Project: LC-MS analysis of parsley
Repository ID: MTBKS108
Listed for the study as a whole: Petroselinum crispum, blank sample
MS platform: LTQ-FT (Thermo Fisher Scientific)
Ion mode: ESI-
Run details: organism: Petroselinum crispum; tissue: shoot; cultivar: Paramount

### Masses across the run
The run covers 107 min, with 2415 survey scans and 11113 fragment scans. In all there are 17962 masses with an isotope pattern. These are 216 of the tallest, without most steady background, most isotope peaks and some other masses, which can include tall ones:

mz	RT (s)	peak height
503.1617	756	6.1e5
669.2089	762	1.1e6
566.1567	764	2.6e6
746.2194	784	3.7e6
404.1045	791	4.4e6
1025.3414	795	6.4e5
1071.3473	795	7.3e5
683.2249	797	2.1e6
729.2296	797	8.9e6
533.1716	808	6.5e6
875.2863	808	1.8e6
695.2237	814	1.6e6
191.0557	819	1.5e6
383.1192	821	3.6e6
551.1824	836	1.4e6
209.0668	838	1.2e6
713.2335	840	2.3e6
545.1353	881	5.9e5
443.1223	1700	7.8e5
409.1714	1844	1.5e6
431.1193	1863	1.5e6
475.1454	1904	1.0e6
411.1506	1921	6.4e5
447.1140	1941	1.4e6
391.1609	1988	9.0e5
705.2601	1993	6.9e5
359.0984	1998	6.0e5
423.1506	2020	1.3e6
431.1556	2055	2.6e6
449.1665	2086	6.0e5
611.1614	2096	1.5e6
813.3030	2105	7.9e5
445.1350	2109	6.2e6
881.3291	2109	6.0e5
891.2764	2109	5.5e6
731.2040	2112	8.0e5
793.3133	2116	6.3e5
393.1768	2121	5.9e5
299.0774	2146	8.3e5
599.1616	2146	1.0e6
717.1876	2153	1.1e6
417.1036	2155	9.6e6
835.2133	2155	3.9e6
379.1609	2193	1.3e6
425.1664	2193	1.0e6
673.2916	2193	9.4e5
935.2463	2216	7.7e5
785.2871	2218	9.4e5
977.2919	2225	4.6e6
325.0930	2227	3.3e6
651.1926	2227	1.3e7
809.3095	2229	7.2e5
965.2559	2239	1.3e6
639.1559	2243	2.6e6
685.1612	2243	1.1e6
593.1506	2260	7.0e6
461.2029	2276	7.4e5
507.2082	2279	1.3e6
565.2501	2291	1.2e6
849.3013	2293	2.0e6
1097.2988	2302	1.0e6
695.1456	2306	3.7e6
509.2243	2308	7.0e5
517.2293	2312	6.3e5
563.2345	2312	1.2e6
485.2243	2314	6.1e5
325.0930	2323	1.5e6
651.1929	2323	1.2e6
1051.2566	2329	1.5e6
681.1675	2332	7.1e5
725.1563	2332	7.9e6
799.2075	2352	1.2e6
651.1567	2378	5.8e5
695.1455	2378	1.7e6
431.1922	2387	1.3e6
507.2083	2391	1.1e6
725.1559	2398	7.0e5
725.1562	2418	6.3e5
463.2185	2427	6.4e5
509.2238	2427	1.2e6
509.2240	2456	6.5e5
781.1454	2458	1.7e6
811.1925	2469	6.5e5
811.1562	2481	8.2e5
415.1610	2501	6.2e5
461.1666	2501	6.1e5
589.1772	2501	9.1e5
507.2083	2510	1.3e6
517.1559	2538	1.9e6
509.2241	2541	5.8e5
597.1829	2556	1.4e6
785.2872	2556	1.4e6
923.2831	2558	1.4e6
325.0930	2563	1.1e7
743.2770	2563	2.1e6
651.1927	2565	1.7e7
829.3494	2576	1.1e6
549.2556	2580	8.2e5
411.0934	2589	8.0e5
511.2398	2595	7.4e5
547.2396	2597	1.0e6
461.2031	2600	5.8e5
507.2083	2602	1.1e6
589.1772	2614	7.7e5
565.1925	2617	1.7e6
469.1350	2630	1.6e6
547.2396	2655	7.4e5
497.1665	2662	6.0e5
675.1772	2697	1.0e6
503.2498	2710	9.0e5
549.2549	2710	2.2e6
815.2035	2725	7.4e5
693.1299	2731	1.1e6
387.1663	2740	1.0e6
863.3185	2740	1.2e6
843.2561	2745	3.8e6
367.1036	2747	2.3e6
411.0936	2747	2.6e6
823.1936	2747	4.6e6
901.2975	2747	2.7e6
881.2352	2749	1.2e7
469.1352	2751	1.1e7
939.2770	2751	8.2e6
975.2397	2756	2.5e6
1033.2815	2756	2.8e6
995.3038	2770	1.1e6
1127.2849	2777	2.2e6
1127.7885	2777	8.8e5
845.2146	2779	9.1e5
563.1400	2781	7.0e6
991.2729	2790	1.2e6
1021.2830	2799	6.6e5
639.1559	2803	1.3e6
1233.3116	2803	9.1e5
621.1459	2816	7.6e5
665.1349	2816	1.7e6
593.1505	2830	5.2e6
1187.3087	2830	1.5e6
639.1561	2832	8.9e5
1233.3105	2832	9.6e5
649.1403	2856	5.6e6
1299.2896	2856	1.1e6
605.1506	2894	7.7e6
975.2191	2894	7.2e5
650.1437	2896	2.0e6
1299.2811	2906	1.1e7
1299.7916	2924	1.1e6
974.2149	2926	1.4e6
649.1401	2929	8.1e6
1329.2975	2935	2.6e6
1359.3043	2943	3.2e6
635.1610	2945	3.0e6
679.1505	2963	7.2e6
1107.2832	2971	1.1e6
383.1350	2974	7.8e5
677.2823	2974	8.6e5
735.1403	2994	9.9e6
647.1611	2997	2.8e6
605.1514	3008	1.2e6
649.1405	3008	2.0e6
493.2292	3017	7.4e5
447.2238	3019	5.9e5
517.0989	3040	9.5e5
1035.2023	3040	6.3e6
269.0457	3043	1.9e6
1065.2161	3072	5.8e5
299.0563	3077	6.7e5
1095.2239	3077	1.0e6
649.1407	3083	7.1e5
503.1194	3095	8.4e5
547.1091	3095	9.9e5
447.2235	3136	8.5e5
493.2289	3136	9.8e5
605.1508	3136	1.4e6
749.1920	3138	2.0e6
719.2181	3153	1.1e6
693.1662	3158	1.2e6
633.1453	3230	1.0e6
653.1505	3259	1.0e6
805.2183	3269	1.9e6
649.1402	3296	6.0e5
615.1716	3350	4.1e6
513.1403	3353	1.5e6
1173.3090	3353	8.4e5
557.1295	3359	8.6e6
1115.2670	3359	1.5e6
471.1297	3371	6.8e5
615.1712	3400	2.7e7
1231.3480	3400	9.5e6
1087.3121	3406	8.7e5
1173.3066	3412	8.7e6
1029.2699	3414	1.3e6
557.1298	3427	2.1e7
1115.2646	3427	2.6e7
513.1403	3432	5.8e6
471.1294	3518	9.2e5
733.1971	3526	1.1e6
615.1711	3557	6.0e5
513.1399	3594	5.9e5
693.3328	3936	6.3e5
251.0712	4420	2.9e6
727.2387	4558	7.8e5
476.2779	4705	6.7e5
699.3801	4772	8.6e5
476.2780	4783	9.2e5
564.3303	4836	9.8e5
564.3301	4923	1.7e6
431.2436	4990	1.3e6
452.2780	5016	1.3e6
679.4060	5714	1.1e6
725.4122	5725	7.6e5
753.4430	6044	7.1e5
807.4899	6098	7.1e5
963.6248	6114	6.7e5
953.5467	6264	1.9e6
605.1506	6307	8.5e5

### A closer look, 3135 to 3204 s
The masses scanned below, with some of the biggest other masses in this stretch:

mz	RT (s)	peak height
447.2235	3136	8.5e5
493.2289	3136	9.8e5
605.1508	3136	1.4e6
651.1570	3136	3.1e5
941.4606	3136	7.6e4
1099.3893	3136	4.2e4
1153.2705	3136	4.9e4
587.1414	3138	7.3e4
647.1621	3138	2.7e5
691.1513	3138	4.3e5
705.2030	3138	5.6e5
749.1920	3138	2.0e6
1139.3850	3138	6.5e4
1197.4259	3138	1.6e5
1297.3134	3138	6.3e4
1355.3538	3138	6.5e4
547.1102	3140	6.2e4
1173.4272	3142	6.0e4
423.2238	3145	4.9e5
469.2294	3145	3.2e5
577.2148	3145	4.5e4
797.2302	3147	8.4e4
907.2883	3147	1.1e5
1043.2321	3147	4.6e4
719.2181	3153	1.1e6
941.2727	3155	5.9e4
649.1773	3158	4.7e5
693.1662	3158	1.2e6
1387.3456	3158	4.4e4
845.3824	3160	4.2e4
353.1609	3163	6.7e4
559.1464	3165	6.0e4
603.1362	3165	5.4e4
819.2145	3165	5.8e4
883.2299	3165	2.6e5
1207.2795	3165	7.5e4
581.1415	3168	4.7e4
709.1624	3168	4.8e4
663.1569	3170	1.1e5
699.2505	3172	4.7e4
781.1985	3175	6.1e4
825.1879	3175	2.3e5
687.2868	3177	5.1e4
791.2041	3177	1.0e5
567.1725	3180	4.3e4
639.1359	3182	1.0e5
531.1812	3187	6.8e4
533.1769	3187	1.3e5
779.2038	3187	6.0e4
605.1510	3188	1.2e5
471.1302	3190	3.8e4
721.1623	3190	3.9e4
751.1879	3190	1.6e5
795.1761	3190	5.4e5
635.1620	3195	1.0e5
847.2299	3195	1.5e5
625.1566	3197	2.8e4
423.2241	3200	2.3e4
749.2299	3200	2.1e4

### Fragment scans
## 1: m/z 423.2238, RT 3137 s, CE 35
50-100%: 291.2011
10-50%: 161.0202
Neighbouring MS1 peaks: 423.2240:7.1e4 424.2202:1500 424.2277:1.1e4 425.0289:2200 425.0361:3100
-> Composition C19H35O10-; not identified further. A better scan would help confirm this.

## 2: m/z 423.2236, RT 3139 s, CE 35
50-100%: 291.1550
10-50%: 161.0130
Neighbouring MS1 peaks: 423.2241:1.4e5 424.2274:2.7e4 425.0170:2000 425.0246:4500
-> Composition C19H35O10-; not identified further. A better scan would help confirm this. Much of the strong signal is not assigned to this ion.

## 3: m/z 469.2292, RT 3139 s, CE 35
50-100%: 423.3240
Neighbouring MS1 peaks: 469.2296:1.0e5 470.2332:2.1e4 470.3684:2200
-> Composition C20H37O12-; not identified further. This ion alone may not settle the call. Much of the strong signal is not assigned to this ion.

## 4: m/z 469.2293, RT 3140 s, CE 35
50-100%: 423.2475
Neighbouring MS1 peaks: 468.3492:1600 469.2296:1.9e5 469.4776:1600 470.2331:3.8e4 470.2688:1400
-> Composition C20H37O12-; not identified further. This ion alone may not settle the call. Much of the strong signal is not assigned to this ion.

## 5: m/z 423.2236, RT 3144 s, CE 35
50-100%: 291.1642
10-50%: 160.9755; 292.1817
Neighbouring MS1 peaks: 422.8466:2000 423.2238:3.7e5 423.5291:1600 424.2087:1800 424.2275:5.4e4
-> Composition C19H35O10-; not identified further. A better scan would help confirm this.

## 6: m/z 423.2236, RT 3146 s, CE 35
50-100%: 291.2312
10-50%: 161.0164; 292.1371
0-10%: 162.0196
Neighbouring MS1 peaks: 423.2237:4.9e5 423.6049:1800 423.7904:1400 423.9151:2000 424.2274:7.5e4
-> Composition C19H35O10-; not identified further. A better scan would help confirm this. Much of the strong signal is not assigned to this ion.

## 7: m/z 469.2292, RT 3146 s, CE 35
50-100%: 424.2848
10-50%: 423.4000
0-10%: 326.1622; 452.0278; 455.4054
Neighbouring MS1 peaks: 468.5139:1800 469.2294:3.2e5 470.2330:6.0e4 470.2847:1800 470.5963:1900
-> Composition C20H37O12-; not identified further. This ion alone may not settle the call. Much of the strong signal is not assigned to this ion.

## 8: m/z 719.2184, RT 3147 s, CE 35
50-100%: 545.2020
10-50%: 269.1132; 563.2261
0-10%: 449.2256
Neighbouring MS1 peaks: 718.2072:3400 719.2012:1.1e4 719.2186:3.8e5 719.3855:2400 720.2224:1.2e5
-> Candidate ion formulas, none certain: C28H40N4O16P- 0.13. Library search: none.

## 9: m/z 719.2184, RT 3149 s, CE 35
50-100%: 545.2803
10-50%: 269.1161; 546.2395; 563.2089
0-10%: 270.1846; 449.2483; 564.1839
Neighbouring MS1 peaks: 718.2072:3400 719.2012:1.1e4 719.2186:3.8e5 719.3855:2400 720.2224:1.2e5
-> Candidate ion formulas, none certain: C26H45N2O17P2- 0.12. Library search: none.

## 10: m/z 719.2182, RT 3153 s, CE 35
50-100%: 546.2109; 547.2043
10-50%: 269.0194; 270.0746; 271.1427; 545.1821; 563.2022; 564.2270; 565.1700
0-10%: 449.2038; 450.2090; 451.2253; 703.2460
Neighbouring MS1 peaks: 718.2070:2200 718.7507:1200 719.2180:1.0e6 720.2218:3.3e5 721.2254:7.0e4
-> Candidate ion formulas, none certain: C28H40N4O16P- 0.10. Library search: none.

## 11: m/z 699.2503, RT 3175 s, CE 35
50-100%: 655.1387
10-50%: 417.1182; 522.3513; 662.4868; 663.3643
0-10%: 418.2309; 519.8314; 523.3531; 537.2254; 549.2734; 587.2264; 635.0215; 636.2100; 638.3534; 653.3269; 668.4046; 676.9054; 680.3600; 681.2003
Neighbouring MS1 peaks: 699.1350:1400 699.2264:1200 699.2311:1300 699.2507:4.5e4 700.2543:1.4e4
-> Best ion formula, uncertain: C32H43O17-. Much of the strong signal is not assigned to this ion.

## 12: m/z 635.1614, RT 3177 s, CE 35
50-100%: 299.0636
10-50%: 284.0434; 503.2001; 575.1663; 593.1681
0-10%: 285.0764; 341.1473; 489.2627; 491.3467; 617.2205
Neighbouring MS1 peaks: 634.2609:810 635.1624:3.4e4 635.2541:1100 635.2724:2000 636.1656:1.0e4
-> Best ion formula, uncertain: C29H31O16-. A better scan would help confirm this.

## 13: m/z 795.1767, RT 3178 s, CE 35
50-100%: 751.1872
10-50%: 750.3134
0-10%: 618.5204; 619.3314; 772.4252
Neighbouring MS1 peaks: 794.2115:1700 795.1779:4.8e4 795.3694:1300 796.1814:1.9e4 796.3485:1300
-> Neutral losses: CO2 to 751.1872. Best ion formula, uncertain: C38H35O19-.

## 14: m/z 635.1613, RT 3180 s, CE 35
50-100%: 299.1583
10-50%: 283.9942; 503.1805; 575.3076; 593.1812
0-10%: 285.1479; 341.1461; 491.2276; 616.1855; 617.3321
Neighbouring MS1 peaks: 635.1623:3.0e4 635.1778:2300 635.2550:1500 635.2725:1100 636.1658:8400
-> Best ion formula, uncertain: C29H31O16-. A better scan would help confirm this. Much of the strong signal is not assigned to this ion.

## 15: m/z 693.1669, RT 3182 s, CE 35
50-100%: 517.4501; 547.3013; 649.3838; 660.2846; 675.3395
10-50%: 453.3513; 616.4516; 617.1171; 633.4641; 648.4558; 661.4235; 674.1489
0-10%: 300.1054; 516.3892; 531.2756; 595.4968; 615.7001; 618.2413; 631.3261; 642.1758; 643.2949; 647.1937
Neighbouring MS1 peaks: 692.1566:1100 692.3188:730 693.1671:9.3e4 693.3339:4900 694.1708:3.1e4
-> Best ion formula, uncertain: C31H33O18-. Much of the strong signal is not assigned to this ion.

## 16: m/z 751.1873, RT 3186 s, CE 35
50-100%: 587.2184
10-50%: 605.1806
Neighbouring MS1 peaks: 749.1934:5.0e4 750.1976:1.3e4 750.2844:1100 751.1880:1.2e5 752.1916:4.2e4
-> Appears at about the same time as scan 13, which has this ion among its fragments, so it may be a piece formed before the scan. From this scan alone: Composition C37H35O17-; not identified further. A better scan would help confirm this. Much of the strong signal is not assigned to this ion.

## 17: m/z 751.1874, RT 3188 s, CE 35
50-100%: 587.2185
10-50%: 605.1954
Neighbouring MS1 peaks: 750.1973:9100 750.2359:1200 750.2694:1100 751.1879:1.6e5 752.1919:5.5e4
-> Comes out with scan 13, whose fragments include this mass, so it may be a piece formed before the scan. Without that clue: Composition C37H35O17-; not identified further. A better scan would help confirm this. Much of the strong signal is not assigned to this ion.

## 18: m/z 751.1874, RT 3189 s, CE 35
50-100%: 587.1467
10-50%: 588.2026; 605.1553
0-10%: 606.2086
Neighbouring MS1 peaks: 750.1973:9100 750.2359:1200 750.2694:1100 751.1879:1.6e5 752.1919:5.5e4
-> Comes out with scan 13, which has this ion among its fragments, so it may be a piece formed before the scan. Without that clue: Composition C37H35O17-; not identified further. A better scan would help confirm this. Much of the strong signal is not assigned to this ion.

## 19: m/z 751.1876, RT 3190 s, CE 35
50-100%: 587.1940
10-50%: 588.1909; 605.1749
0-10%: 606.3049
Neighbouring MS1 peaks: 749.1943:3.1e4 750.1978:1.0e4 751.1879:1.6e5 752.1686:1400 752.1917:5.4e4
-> Elutes with scan 13, whose fragments include this mass, so it may be a piece broken off in the ion source. Without that clue: Best ion formula, uncertain: C37H35O17-. A better scan would help confirm this.

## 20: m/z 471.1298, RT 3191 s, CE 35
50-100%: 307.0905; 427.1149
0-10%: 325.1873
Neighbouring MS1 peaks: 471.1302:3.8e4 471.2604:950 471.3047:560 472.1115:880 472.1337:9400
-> Candidate ion formulas, none certain: C16H29N2O10P2- 0.71. The first would be C16H30N2O10P2 as [M-H]-. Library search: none.

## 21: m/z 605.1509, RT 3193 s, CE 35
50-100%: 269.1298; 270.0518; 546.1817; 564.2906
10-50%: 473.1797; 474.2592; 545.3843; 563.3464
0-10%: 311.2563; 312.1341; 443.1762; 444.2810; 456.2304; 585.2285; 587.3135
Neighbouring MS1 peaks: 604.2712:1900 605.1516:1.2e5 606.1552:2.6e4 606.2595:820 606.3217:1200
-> Best ion formula, uncertain: C28H29O15-. A better scan would help confirm this. Much of the strong signal is not assigned to this ion.

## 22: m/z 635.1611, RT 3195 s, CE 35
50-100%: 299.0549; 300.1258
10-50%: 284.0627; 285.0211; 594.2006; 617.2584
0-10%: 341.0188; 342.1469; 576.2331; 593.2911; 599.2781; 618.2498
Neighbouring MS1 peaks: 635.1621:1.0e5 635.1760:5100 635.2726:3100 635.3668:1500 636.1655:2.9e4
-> Best ion formula, uncertain: C29H31O16-.
Possible structures for C29H32O16 [M-H]- (probability): COc1cc(-c2cc(=O)c3c(O)cc(OC4OC(COC(C)=O)C(O)C(O)C4OC4OCC(O)(CO)C4O)cc3o2)ccc1O: 0.10; COc1ccc(-c2cc(=O)c3c(O)cc(OC4OC(COC(C)=O)C(O)C(O)C4OC4OCC(O)(CO)C4O)cc3o2)cc1O: 0.08; something else: 0.82

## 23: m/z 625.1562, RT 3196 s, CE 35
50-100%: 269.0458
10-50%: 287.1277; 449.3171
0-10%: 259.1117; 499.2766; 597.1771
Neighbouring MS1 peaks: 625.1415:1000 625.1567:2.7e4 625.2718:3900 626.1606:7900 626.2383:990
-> Candidate ion formulas, none certain: C31H29O14- 0.80. The first would be C31H30O14 as [M-H]-. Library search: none.

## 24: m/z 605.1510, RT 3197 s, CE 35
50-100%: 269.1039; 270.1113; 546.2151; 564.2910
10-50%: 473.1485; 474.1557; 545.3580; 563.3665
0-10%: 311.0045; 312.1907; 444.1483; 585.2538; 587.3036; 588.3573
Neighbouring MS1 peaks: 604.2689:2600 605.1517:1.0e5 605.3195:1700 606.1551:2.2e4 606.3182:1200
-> Best ion formula, uncertain: C28H29O15-. A better scan would help confirm this.

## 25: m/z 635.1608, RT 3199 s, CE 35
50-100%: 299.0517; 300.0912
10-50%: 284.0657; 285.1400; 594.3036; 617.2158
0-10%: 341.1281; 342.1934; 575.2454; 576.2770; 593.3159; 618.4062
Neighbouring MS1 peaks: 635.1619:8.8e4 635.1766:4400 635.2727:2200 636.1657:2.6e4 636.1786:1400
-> Best ion formula, uncertain: C29H31O16-.

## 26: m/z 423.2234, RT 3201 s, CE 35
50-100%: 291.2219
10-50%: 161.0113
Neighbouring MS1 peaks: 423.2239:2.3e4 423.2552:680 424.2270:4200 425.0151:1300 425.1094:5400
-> Best ion formula, uncertain: C19H35O10-. A better scan would help confirm this. Much of the strong signal is not assigned to this ion.

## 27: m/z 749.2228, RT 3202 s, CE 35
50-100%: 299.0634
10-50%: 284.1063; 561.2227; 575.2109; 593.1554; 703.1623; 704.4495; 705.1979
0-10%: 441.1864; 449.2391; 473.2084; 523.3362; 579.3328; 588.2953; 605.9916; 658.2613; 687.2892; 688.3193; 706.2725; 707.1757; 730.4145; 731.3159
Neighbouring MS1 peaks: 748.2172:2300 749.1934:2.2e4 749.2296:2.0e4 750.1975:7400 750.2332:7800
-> Candidate ion formulas, none certain: C36H44BrF2N2O8- 0.99. Assuming C36H44BrF2N2O8-: fragments: 707.1757 C33H38BrF2N2O8-, 705.1979 C34H40BrF2N2O7-, 523.3362 C32H44FN2O3-. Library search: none. The spectrum may be mixed.

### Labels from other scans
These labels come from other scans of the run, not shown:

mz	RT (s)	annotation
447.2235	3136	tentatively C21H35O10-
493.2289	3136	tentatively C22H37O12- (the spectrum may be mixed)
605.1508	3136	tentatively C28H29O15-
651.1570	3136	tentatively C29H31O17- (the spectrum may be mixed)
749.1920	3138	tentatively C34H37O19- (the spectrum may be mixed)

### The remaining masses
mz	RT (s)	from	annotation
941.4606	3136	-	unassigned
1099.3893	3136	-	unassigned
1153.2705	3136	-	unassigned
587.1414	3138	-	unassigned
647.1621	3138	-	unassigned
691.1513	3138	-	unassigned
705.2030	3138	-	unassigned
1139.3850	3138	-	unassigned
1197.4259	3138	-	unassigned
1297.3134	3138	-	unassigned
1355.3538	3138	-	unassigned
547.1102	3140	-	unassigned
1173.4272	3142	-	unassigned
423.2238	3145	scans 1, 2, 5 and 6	probably C19H35O10-
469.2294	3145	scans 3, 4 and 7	probably C20H37O12- (the spectrum may be mixed)
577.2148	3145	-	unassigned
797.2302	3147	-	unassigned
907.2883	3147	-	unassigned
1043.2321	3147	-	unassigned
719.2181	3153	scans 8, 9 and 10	unassigned
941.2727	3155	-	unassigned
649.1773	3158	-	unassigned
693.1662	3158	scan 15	tentatively C31H33O18- (the spectrum may be mixed)
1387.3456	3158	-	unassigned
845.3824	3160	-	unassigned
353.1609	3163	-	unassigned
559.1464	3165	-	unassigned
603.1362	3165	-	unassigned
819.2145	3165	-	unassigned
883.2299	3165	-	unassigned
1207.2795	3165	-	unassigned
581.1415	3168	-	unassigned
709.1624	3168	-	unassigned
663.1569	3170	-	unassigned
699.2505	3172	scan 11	tentatively C32H43O17- (the spectrum may be mixed)
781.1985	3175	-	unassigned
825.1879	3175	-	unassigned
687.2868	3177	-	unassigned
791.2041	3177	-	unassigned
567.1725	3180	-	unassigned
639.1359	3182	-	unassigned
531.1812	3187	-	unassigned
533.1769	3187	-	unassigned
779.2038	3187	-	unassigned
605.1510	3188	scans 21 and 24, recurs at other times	tentatively C28H29O15- (the spectrum may be mixed) (perhaps background, or a peak's tail)
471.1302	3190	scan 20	unassigned
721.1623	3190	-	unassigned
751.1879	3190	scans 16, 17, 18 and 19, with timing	C37H35O17-, probably an in-source fragment of the molecule that gives 795.1761 (tentatively C38H35O19-)
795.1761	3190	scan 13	tentatively C38H35O19-
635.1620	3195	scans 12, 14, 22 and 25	tentatively C29H31O16-
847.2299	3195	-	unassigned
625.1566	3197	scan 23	unassigned
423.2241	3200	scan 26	tentatively C19H35O10- (the spectrum may be mixed)
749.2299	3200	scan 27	unassigned